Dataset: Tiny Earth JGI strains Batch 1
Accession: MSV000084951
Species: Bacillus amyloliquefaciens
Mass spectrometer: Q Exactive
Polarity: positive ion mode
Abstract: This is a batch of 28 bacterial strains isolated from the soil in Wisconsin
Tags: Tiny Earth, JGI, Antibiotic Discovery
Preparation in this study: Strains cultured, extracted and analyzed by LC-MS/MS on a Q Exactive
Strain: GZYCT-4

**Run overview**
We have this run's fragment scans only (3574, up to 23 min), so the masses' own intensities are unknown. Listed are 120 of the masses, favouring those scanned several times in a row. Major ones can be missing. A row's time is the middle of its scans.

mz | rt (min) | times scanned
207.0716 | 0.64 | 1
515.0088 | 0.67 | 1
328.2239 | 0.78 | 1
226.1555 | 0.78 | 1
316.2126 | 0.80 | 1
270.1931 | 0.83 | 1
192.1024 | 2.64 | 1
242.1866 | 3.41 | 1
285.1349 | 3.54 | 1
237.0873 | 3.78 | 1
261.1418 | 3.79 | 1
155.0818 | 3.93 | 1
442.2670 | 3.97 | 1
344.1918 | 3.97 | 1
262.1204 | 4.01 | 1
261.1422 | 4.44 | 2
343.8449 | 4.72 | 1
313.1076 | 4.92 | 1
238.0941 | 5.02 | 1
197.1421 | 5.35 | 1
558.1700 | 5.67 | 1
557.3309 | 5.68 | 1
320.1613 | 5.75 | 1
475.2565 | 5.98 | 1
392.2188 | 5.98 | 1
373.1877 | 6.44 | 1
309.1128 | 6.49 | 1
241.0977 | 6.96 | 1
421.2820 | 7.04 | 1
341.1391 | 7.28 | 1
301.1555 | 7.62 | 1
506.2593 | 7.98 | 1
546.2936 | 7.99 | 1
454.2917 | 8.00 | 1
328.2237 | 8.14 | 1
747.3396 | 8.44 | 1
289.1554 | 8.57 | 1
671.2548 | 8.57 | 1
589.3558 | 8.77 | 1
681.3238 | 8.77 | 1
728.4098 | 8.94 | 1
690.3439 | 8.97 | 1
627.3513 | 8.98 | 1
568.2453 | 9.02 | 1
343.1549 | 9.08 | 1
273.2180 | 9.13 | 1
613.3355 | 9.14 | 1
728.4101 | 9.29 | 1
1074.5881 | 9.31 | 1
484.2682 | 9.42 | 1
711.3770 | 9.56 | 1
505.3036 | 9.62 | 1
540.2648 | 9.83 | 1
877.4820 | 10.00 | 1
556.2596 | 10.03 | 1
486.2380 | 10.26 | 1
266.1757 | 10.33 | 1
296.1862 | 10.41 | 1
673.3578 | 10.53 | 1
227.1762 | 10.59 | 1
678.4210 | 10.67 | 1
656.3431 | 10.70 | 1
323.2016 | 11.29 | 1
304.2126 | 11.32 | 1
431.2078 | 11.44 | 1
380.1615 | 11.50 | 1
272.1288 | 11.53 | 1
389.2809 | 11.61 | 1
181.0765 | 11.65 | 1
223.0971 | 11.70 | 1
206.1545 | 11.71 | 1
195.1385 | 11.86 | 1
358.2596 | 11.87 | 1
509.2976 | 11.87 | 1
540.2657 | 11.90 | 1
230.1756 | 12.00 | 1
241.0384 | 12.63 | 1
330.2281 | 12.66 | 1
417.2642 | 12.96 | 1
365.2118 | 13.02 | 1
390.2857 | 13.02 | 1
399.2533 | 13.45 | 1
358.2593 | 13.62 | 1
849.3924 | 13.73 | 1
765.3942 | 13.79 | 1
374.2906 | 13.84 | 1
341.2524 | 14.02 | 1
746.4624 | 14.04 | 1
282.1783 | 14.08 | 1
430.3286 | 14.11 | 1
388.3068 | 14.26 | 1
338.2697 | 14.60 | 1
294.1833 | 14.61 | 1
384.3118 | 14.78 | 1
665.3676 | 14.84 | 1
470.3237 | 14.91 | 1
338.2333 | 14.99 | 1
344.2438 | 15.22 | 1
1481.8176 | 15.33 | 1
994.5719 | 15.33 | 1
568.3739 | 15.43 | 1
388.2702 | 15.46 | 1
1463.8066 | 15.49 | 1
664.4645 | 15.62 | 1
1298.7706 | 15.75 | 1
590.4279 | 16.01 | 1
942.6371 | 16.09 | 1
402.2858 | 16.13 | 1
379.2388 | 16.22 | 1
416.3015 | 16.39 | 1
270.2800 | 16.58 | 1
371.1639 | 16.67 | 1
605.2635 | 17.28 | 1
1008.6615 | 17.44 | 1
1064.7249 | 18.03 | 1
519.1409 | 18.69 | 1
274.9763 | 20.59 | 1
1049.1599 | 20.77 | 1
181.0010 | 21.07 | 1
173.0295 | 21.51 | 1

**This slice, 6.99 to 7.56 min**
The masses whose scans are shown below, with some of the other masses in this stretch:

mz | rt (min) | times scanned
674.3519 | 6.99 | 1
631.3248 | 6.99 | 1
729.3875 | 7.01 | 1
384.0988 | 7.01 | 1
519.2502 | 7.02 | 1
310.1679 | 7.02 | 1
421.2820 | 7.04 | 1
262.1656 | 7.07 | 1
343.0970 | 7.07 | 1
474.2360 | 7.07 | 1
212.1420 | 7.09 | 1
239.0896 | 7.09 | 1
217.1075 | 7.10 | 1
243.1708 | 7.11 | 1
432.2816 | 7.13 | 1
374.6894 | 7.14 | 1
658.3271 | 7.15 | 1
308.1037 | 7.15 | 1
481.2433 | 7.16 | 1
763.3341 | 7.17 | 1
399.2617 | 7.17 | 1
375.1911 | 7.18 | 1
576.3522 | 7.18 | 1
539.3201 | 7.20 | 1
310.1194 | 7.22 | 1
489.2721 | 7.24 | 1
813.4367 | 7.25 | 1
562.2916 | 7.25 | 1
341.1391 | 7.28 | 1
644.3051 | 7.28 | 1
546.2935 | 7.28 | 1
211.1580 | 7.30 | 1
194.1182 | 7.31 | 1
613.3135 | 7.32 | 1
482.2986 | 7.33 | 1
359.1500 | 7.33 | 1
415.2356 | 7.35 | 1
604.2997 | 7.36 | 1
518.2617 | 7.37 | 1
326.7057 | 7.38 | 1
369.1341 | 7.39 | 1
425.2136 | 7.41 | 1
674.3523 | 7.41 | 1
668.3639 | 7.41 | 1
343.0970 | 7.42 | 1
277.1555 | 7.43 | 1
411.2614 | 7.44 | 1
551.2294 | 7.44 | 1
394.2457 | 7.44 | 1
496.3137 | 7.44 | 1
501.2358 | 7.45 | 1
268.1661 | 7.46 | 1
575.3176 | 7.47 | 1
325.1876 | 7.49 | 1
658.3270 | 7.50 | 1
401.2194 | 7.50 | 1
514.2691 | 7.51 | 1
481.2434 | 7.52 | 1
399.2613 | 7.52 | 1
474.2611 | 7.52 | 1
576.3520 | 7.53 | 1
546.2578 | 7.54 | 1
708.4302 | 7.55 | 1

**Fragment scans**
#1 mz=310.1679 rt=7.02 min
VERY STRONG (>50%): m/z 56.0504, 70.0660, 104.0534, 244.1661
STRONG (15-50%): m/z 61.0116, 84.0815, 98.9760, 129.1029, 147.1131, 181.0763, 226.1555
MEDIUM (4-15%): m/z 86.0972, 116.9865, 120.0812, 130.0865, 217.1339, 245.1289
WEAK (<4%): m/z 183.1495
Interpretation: Fragments with one fitting formula: 129.1029 C6H13N2O+, 120.0812 C8H10N+, 86.0972 C5H12N+, 84.0815 C5H10N+. Commonly read as 84.0815 (lysine or pipecolate immonium), though other structures fit. Formula: undetermined. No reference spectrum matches.

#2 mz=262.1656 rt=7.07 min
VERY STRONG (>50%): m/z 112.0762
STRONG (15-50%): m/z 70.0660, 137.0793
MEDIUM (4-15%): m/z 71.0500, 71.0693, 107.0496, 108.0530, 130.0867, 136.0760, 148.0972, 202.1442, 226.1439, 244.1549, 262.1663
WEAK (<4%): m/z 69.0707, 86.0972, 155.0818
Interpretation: Likely formula C12H23NO5 ([M+H]+, ion C12H24NO5+). Estimated probability 0.87.
Fragment ions:
  70.0660 = C4H8N+
  71.0500 = C4H7O+
  107.0496 = C7H7O+
  112.0762 = C6H10NO+
  130.0867 = C6H12NO2+
  136.0760 = C8H10NO+
  148.0972 = C6H14NO3+
  202.1442 = C10H20NO3+ (C2H4O2 lost)
  226.1439 = C12H20NO3+ (2 H2O lost)
  244.1549 = C12H22NO4+ (H2O lost)
  262.1663 = precursor

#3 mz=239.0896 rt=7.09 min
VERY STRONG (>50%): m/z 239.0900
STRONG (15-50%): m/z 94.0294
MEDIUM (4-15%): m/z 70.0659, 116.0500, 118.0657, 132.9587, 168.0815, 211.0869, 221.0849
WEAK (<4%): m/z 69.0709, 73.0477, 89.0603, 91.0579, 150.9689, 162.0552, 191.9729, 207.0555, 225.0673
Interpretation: Fragments with one fitting formula: 118.0657 C8H8N+, 116.0500 C8H6N+, 94.0294 C5H4NO+, 89.0603 C4H9O2+. Formula: undetermined. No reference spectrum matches.

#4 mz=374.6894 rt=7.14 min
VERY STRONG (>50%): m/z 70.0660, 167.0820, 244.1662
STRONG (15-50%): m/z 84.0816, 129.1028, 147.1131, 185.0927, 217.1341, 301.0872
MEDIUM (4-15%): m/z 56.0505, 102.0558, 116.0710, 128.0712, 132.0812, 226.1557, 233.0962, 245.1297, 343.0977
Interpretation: Fragments with one fitting formula: 167.0820 C8H11N2O2+, 147.1131 C6H15N2O2+, 132.0812 C9H10N+, 129.1028 C6H13N2O+, 128.0712 C6H10NO2+, 116.0710 C5H10NO2+, 102.0558 C4H8NO2+, 84.0816 C5H10N+. Commonly read as 84.0816 (lysine or pipecolate immonium), though other structures fit. Formula: undetermined. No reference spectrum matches.

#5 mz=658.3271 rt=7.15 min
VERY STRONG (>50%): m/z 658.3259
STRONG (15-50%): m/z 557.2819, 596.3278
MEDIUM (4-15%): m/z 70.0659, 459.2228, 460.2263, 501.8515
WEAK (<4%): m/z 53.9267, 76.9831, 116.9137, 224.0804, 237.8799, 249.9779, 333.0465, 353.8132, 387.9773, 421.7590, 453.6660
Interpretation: Tentative composition C30H46N6NaO9+. What was isolated is the M+1 isotope of that ion.

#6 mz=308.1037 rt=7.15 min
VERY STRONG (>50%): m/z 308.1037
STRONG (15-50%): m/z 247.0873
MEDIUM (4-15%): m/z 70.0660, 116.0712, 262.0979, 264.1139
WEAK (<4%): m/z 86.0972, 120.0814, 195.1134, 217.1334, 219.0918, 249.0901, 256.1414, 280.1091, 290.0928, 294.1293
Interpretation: Likely formula C17H13N3O3 ([M+H]+, ion C17H14N3O3+). Estimated probability 0.75.
Fragment ions:
  219.0918 = C15H11N2+ (C2H3NO3 lost)
  247.0873 = C16H11N2O+ (CH3NO2 lost)
  262.0979 = C16H12N3O+ (CH2O2 lost)
  264.1139 = C16H14N3O+ (CO2 lost)
  280.1091 = C16H14N3O2+ (CO lost)
  290.0928 = C17H12N3O2+ (H2O lost)
  308.1037 = precursor

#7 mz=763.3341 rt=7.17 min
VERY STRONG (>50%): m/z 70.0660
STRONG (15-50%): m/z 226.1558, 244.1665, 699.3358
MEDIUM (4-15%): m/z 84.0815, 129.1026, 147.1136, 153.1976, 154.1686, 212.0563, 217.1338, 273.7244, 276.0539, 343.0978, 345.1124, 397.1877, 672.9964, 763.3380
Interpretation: Likely formula C35H50N6O11S ([M+H]+, ion C35H51N6O11S+). Estimated probability 0.82.
Fragment ions:
  70.0660 = C4H8N+
  84.0815 = C5H10N+
  129.1026 = C6H13N2O+
  147.1136 = C6H15N2O2+
  212.0563 = C9H10NO5+
  217.1338 = C13H17N2O+
  226.1558 = C11H20N3O2+
  244.1665 = C11H22N3O3+
  345.1124 = C14H21N2O6S+
  699.3358 = C34H47N6O10+ (CH4OS lost)
  763.3380 = precursor

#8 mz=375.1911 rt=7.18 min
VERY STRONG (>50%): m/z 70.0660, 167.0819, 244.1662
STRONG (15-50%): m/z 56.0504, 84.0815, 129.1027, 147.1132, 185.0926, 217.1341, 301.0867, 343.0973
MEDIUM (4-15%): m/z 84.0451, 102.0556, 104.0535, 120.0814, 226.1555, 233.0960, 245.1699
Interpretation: Fragments with one fitting formula: 167.0819 C8H11N2O2+, 147.1132 C6H15N2O2+, 129.1027 C6H13N2O+, 120.0814 C8H10N+, 102.0556 C4H8NO2+, 84.0815 C5H10N+, 84.0451 C4H6NO+. Commonly read as 84.0815 (lysine or pipecolate immonium), though other structures fit. Formula: undetermined. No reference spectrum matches.

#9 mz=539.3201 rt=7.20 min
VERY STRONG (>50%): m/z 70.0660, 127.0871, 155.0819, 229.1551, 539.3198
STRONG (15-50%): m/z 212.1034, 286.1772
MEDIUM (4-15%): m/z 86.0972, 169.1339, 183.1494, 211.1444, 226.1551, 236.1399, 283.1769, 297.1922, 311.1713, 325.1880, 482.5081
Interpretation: Fragments with one fitting formula: 169.1339 C9H17N2O+, 155.0819 C7H11N2O2+, 127.0871 C6H11N2O+, 86.0972 C5H12N+. Formula: undetermined. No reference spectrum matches.

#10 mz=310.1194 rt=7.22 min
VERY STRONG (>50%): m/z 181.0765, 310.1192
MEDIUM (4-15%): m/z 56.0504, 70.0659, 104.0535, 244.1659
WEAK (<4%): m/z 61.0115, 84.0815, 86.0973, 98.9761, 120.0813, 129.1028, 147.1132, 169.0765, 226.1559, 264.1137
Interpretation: Tentative composition C17H16N3O3+. Estimated probability 0.51.
Fragment ions:
  56.0504 = C3H6N+
  70.0659 = C4H8N+
  84.0815 = C5H10N+
  181.0765 = C12H9N2+
  264.1137 = C16H14N3O+ (CH2O2 lost)
  310.1192 = precursor

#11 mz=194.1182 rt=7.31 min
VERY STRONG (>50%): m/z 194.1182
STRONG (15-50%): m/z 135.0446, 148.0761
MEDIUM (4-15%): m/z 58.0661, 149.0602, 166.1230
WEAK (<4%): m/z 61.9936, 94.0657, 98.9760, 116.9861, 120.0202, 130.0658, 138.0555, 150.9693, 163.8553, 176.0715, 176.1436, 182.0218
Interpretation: Likely formula C11H15NO2 ([M+H]+, ion C11H16NO2+). Estimated probability 0.92.
Structure candidates for C11H15NO2 [M+H]+, most likely first:
  Ethyl 2-(ethylamino)benzoate, CCNc1ccccc1C(=O)OCC, p=0.24
  1,3-Benzodioxolylbutanamine, CCC(N)Cc1ccc2c(c1)OCO2, p=0.05
  other, p=0.71
Fragment ions:
  58.0661 = C3H8N+
  94.0657 = C6H8N+
  120.0202 = C7H4O2+•
  130.0658 = C9H8N+
  135.0446 = C8H7O2+ (C3H9N lost)
  138.0555 = C7H8NO2+ (C4H8 lost)
  148.0761 = C9H10NO+ (C2H6O lost)
  149.0602 = C9H9O2+ (C2H7N lost)
  166.1230 = C10H16NO+ (CO lost)
  194.1182 = precursor

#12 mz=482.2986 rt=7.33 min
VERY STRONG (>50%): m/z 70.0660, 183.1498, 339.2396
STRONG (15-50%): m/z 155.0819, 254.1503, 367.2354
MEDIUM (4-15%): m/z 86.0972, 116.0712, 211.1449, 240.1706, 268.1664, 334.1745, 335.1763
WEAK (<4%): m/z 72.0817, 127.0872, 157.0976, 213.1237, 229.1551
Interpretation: Likely formula C23H39N5O6 ([M+H]+, ion C23H40N5O6+). Estimated probability 0.98. Likely class: Polypeptides.
Structure candidates for C23H39N5O6 [M+H]+, most likely first:
  CCC(C)C(NC(=O)C1CCCN1C(=O)CNC(=O)C(N)C(C)C)C(=O)N1CCCC1C(=O)O (in silico), p=0.11
  CC(C)CC(NC(=O)C1CCCN1C(=O)CNC(=O)C(N)C(C)C)C(=O)N1CCCC1C(=O)O (in silico), p=0.04
  other, p=0.85
Fragment ions:
  70.0660 = C4H8N+
  86.0972 = C5H12N+
  116.0712 = C5H10NO2+
  155.0819 = C7H11N2O2+
  183.1498 = C10H19N2O+
  211.1449 = C11H19N2O2+
  240.1706 = C12H22N3O2+
  254.1503 = C12H20N3O3+
  268.1664 = C13H22N3O3+
  334.1745 = C12H24N5O6+
  335.1763 = C21H23N2O2+
  339.2396 = C17H31N4O3+
  367.2354 = C18H31N4O4+

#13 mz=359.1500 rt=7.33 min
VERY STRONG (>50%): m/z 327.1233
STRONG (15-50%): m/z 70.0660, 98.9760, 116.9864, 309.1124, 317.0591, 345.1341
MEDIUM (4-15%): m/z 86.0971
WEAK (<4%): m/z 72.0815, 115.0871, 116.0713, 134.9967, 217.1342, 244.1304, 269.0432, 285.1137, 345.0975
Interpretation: Neutral losses: CH4O to 327.1233. Fragments with one fitting formula: 86.0971 C5H12N+. Formula: undetermined. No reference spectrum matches.

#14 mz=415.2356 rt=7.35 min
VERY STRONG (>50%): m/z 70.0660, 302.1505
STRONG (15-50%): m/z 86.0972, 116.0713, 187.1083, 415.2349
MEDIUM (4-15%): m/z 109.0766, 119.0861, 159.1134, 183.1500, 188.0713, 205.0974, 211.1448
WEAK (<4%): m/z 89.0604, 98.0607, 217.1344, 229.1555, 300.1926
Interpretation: Likely formula C22H30N4O4 ([M+H]+, ion C22H31N4O4+). Estimated probability 0.97. Likely class: Carboxylic acids and derivatives.
Structure candidates for C22H30N4O4 [M+H]+, most likely first:
  CC(C)CC(N)C(=O)N1CCCC1C(=O)NC(Cc1c[nH]c2ccccc12)C(=O)O, p=0.17
  CCC(C)C(N)C(=O)N1CCCC1C(=O)NC(Cc1c[nH]c2ccccc12)C(=O)O, p=0.06
  other, p=0.77
Fragment ions:
  70.0660 = C4H8N+
  86.0972 = C5H12N+
  109.0766 = C6H9N2+
  116.0713 = C5H10NO2+
  119.0861 = C9H11+
  159.1134 = C7H15N2O2+
  183.1500 = C10H19N2O+
  187.1083 = C8H15N2O3+
  188.0713 = C11H10NO2+
  205.0974 = C11H13N2O2+
  211.1448 = C11H19N2O2+
  302.1505 = C16H20N3O3+
  415.2349 = precursor

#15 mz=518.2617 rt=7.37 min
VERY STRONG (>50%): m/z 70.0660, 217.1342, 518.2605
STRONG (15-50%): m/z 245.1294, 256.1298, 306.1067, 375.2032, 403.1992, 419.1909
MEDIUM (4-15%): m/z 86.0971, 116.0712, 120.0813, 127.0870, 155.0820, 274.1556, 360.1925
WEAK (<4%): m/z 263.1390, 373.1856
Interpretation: Fragments with one fitting formula: 155.0820 C7H11N2O2+, 127.0870 C6H11N2O+, 120.0813 C8H10N+, 116.0712 C5H10NO2+. Formula: undetermined. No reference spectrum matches.

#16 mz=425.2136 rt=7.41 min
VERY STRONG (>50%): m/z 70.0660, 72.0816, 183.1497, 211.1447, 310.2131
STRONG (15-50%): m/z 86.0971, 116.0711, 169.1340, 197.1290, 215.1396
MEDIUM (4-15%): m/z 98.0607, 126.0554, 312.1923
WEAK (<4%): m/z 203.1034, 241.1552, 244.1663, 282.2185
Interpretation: Fragments with one fitting formula: 169.1340 C9H17N2O+, 126.0554 C6H8NO2+, 116.0711 C5H10NO2+, 98.0607 C5H8NO+, 86.0971 C5H12N+. Commonly read as 86.0971 (leucine or isoleucine immonium), though other structures fit. Formula: undetermined. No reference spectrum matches.

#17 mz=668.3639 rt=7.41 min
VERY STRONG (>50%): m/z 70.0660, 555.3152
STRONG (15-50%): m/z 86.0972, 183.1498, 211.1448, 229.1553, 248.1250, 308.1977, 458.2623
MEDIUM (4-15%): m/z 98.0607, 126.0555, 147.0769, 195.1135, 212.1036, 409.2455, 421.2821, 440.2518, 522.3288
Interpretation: Likely formula C30H49N7O10 ([M+H]+, ion C30H50N7O10+). Estimated probability 0.78.
Fragment ions:
  70.0660 = C4H8N+
  86.0972 = C5H12N+
  98.0607 = C5H8NO+
  126.0555 = C6H8NO2+
  147.0769 = C5H11N2O3+
  183.1498 = C10H19N2O+
  195.1135 = C10H15N2O2+
  211.1448 = C11H19N2O2+
  212.1036 = C9H14N3O3+
  229.1553 = C11H21N2O3+
  248.1250 = C9H18N3O5+
  308.1977 = C16H26N3O3+
  458.2623 = C20H36N5O7+
  555.3152 = C25H43N6O8+

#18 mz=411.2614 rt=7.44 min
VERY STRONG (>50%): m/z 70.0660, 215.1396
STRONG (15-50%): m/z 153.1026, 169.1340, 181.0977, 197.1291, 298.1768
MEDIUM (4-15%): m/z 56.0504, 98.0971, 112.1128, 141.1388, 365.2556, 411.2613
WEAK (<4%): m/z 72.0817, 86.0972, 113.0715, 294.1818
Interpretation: Likely formula C20H34N4O5 ([M+H]+, ion C20H35N4O5+). Estimated probability 0.98. Likely class: Polypeptides.
Fragment ions:
  56.0504 = C3H6N+
  70.0660 = C4H8N+
  98.0971 = C6H12N+
  112.1128 = C7H14N+
  141.1388 = C8H17N2+
  153.1026 = C8H13N2O+
  169.1340 = C9H17N2O+
  181.0977 = C9H13N2O2+
  197.1291 = C10H17N2O2+
  215.1396 = C10H19N2O3+
  298.1768 = C14H24N3O4+
  365.2556 = C19H33N4O3+ (CH2O2 lost)
  411.2613 = precursor

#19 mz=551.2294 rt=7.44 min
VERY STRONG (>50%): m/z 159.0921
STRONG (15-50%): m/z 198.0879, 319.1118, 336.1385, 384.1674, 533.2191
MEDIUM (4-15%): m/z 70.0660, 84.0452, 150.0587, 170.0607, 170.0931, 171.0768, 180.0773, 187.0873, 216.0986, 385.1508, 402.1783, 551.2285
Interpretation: Likely formula C24H34N6O7S ([M+H]+, ion C24H35N6O7S+). Estimated probability 0.99. Likely class: Polypeptides.
Structure candidates for C24H34N6O7S [M+H]+, most likely first:
  CSCCC(NC(=O)C(Cc1c[nH]c2ccccc12)NC(=O)C(CO)NC(=O)C(N)CCC(N)=O)C(=O)O (in silico), p=0.22
  other, p=0.78
Fragment ions:
  70.0660 = C4H8N+
  84.0452 = C4H6NO+
  150.0587 = C5H12NO2S+
  159.0921 = C10H11N2+
  170.0931 = C7H12N3O2+
  171.0768 = C7H11N2O3+
  180.0773 = C8H10N3O2+
  187.0873 = C11H11N2O+
  198.0879 = C8H12N3O3+
  216.0986 = C8H14N3O4+
  319.1118 = C16H19N2O3S+
  336.1385 = C16H22N3O3S+
  384.1674 = C19H22N5O4+
  402.1783 = C19H24N5O5+
  533.2191 = C24H33N6O6S+ (H2O lost)
  551.2285 = precursor

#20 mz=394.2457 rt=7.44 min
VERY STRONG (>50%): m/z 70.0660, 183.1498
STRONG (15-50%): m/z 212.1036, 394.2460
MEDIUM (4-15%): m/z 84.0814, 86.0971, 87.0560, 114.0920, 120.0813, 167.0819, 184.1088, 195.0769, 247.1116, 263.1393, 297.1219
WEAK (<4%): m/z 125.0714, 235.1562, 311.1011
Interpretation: Likely formula C19H31N5O4 ([M+H]+, ion C19H32N5O4+). Estimated probability 0.95.
Fragment ions:
  70.0660 = C4H8N+
  84.0814 = C5H10N+
  86.0971 = C5H12N+
  87.0560 = C3H7N2O+
  114.0920 = C6H12NO+
  120.0813 = C8H10N+
  167.0819 = C8H11N2O2+
  183.1498 = C10H19N2O+
  184.1088 = C8H14N3O2+
  195.0769 = C9H11N2O3+
  212.1036 = C9H14N3O3+
  247.1116 = C16H13N3+•
  263.1393 = C14H19N2O3+
  394.2460 = precursor

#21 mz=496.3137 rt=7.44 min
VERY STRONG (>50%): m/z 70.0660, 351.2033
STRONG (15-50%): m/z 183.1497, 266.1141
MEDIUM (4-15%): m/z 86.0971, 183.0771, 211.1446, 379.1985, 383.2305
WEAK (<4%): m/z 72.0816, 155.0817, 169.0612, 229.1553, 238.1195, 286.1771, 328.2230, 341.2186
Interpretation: Likely formula C24H41N5O6 ([M+H]+, ion C24H42N5O6+). Estimated probability 0.73.
Fragment ions:
  70.0660 = C4H8N+
  86.0971 = C5H12N+
  183.0771 = C8H11N2O3+
  183.1497 = C10H19N2O+
  211.1446 = C11H19N2O2+
  266.1141 = C12H16N3O4+
  351.2033 = C17H27N4O4+
  379.1985 = C18H27N4O5+
  383.2305 = C18H31N4O5+

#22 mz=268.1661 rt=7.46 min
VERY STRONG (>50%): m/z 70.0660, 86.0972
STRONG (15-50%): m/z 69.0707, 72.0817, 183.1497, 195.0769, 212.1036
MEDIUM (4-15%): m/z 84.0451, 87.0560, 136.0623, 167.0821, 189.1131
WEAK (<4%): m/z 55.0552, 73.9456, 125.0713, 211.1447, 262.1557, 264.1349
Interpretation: Tentative composition C13H22N3O3+. Estimated probability 0.59.
Fragment ions:
  69.0707 = C5H9+
  70.0660 = C4H8N+
  72.0817 = C4H10N+
  84.0451 = C4H6NO+
  86.0972 = C5H12N+
  87.0560 = C3H7N2O+
  167.0821 = C8H11N2O2+
  183.1497 = C10H19N2O+ (C3H3NO2 lost)
  195.0769 = C9H11N2O3+ (C4H11N lost)
  212.1036 = C9H14N3O3+ (C4H8 lost)

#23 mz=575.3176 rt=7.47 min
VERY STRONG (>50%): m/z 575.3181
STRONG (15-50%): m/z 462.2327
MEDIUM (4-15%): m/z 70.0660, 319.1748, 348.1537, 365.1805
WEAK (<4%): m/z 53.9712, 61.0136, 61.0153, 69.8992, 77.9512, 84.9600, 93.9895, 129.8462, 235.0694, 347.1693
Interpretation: Likely formula C26H44N6O7 ([M+Na]+, ion C26H44N6NaO7+). Estimated probability 0.97.
Fragment ions:
  70.0660 = C4H8N+
  93.9895 = C2HNNaO2+
  235.0694 = C9H12N2NaO4+
  462.2327 = C20H33N5NaO6+
  575.3181 = precursor

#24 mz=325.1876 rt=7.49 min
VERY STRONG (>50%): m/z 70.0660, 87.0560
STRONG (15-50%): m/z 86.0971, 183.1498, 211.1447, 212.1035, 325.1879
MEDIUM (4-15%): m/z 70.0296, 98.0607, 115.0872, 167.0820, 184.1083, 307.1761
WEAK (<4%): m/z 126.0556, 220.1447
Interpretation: Likely formula C15H24N4O4 ([M+H]+, ion C15H25N4O4+). Estimated probability 0.95. Likely class: Carboxylic acids and derivatives.
Fragment ions:
  70.0296 = C3H4NO+
  70.0660 = C4H8N+
  86.0971 = C5H12N+
  87.0560 = C3H7N2O+
  98.0607 = C5H8NO+
  115.0872 = C5H11N2O+
  167.0820 = C8H11N2O2+
  183.1498 = C10H19N2O+
  184.1083 = C8H14N3O2+
  211.1447 = C11H19N2O2+
  212.1035 = C9H14N3O3+
  325.1879 = precursor

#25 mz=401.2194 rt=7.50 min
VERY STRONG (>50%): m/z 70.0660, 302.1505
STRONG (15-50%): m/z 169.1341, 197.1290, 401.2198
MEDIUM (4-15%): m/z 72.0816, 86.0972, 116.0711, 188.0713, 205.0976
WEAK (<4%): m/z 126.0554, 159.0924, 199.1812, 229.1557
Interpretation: [M+H]+ of C21H28N4O4; probably CC(C)C(N)C(=O)N1CCCC1C(=O)NC(Cc1c[nH]c2ccccc12)C(=O)O or a near isomer. Estimated probability 0.71. Likely class: Carboxylic acids and derivatives.
Fragment ions:
  70.0660 = C4H8N+
  72.0816 = C4H10N+
  86.0972 = C5H12N+
  116.0711 = C5H10NO2+
  169.1341 = C9H17N2O+
  188.0713 = C11H10NO2+
  197.1290 = C10H17N2O2+
  205.0976 = C11H13N2O2+
  302.1505 = C16H20N3O3+ (C5H9NO lost)
  401.2198 = precursor

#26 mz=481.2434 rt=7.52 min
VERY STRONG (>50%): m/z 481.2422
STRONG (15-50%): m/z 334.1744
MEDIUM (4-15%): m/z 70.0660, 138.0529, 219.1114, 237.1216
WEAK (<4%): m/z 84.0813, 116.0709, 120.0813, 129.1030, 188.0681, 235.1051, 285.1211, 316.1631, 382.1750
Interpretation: Likely formula C24H34N4O5 ([M+Na]+, ion C24H34N4NaO5+). Estimated probability 0.97. Likely class: Polypeptides.
Structure candidates for C24H34N4O5 [M+Na]+, most likely first:
  CC(C)C(N)C(=O)N1CCCC1C(=O)N1CCCC1C(=O)NC(Cc1ccccc1)C(=O)O (in silico), p=0.22
  other, p=0.78
Fragment ions:
  70.0660 = C4H8N+
  138.0529 = C5H9NNaO2+
  219.1114 = C10H16N2NaO2+
  235.1051 = C7H15N4O5+
  237.1216 = C10H18N2NaO3+
  334.1744 = C15H25N3NaO4+
  382.1750 = C19H25N3NaO4+ (C5H9NO lost)
  481.2422 = precursor

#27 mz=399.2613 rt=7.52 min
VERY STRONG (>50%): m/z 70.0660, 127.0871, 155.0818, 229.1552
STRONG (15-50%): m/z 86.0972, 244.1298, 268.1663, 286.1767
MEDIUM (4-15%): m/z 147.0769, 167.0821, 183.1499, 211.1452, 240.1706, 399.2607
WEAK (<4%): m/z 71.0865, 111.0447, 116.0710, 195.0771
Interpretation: Likely formula C19H34N4O5 ([M+H]+, ion C19H35N4O5+). Estimated probability 0.98. Likely class: Polypeptides.
Fragment ions:
  70.0660 = C4H8N+
  86.0972 = C5H12N+
  127.0871 = C6H11N2O+
  147.0769 = C5H11N2O3+
  155.0818 = C7H11N2O2+
  167.0821 = C8H11N2O2+
  183.1499 = C10H19N2O+
  211.1452 = C11H19N2O2+
  229.1552 = C11H21N2O3+
  244.1298 = C10H18N3O4+
  268.1663 = C13H22N3O3+
  286.1767 = C13H24N3O4+
  399.2607 = precursor

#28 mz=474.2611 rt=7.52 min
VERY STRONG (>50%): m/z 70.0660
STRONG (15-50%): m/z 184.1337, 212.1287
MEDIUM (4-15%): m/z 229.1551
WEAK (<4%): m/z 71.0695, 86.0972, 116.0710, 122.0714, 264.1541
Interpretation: Ion formula C25H36N3O6+; adduct and structure open. Estimated probability 0.97.
Fragment ions:
  70.0660 = C4H8N+
  184.1337 = C10H18NO2+
  212.1287 = C11H18NO3+
  229.1551 = C11H21N2O3+

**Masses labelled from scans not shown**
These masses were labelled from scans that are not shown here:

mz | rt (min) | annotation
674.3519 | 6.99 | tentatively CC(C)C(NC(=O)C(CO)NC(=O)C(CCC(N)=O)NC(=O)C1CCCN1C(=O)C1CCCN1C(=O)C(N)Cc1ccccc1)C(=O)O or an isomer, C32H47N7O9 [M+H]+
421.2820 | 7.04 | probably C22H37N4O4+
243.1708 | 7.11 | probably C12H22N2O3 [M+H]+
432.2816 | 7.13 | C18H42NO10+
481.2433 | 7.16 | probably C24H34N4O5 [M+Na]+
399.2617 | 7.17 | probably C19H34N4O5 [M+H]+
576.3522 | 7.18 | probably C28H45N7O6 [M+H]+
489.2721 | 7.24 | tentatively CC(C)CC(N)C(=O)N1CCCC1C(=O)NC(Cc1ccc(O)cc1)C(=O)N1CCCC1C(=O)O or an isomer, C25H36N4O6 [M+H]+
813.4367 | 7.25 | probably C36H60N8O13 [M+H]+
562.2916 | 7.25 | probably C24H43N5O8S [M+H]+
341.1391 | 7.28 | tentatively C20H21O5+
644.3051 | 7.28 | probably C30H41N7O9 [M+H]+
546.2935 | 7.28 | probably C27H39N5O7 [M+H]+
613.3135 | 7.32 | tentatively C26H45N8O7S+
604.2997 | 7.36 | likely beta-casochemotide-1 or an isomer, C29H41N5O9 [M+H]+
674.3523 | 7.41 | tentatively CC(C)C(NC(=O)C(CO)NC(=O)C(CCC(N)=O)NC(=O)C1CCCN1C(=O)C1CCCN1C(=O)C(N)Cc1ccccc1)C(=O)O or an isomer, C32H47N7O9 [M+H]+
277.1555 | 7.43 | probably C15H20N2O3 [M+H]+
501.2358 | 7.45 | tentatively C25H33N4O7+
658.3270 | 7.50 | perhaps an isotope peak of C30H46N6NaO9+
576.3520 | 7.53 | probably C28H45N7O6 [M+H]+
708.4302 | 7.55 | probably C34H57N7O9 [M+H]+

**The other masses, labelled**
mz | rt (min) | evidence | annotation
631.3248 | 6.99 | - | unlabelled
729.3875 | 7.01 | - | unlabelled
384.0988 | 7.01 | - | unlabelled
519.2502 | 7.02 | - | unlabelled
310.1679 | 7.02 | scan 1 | unlabelled
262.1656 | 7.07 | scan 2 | probably C12H23NO5 [M+H]+
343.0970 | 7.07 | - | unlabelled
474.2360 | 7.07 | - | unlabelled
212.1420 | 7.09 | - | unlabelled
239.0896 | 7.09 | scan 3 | unlabelled
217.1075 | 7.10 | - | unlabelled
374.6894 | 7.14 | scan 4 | unlabelled
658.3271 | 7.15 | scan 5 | perhaps an isotope peak of C30H46N6NaO9+
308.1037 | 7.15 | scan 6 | probably C17H13N3O3 [M+H]+
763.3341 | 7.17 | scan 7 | probably C35H50N6O11S [M+H]+
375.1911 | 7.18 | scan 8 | unlabelled
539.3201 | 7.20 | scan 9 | unlabelled
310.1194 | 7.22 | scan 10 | tentatively C17H16N3O3+
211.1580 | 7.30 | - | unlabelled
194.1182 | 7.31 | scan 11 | probably C11H15NO2 [M+H]+
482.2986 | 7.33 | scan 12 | probably C23H39N5O6 [M+H]+
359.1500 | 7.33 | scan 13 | unlabelled
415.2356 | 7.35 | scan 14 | probably C22H30N4O4 [M+H]+
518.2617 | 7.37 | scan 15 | unlabelled
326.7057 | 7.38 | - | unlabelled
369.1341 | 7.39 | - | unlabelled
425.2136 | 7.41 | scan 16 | unlabelled
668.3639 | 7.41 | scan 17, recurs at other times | probably C30H49N7O10 [M+H]+ (perhaps background, or a peak's tail)
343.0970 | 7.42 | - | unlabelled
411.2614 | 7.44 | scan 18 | probably C20H34N4O5 [M+H]+
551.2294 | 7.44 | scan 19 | probably C24H34N6O7S [M+H]+
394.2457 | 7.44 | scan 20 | probably C19H31N5O4 [M+H]+
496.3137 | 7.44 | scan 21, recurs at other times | probably C24H41N5O6 [M+H]+ (perhaps background, or a peak's tail)
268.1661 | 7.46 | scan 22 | tentatively C13H22N3O3+
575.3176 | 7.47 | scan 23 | probably C26H44N6O7 [M+Na]+
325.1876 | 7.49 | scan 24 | probably C15H24N4O4 [M+H]+
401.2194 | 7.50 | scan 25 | likely CC(C)C(N)C(=O)N1CCCC1C(=O)NC(Cc1c[nH]c2ccccc12)C(=O)O or an isomer, C21H28N4O4 [M+H]+
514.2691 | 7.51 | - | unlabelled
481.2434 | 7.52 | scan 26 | probably C24H34N4O5 [M+Na]+
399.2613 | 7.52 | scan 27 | probably C19H34N4O5 [M+H]+
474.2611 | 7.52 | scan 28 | C25H36N3O6+
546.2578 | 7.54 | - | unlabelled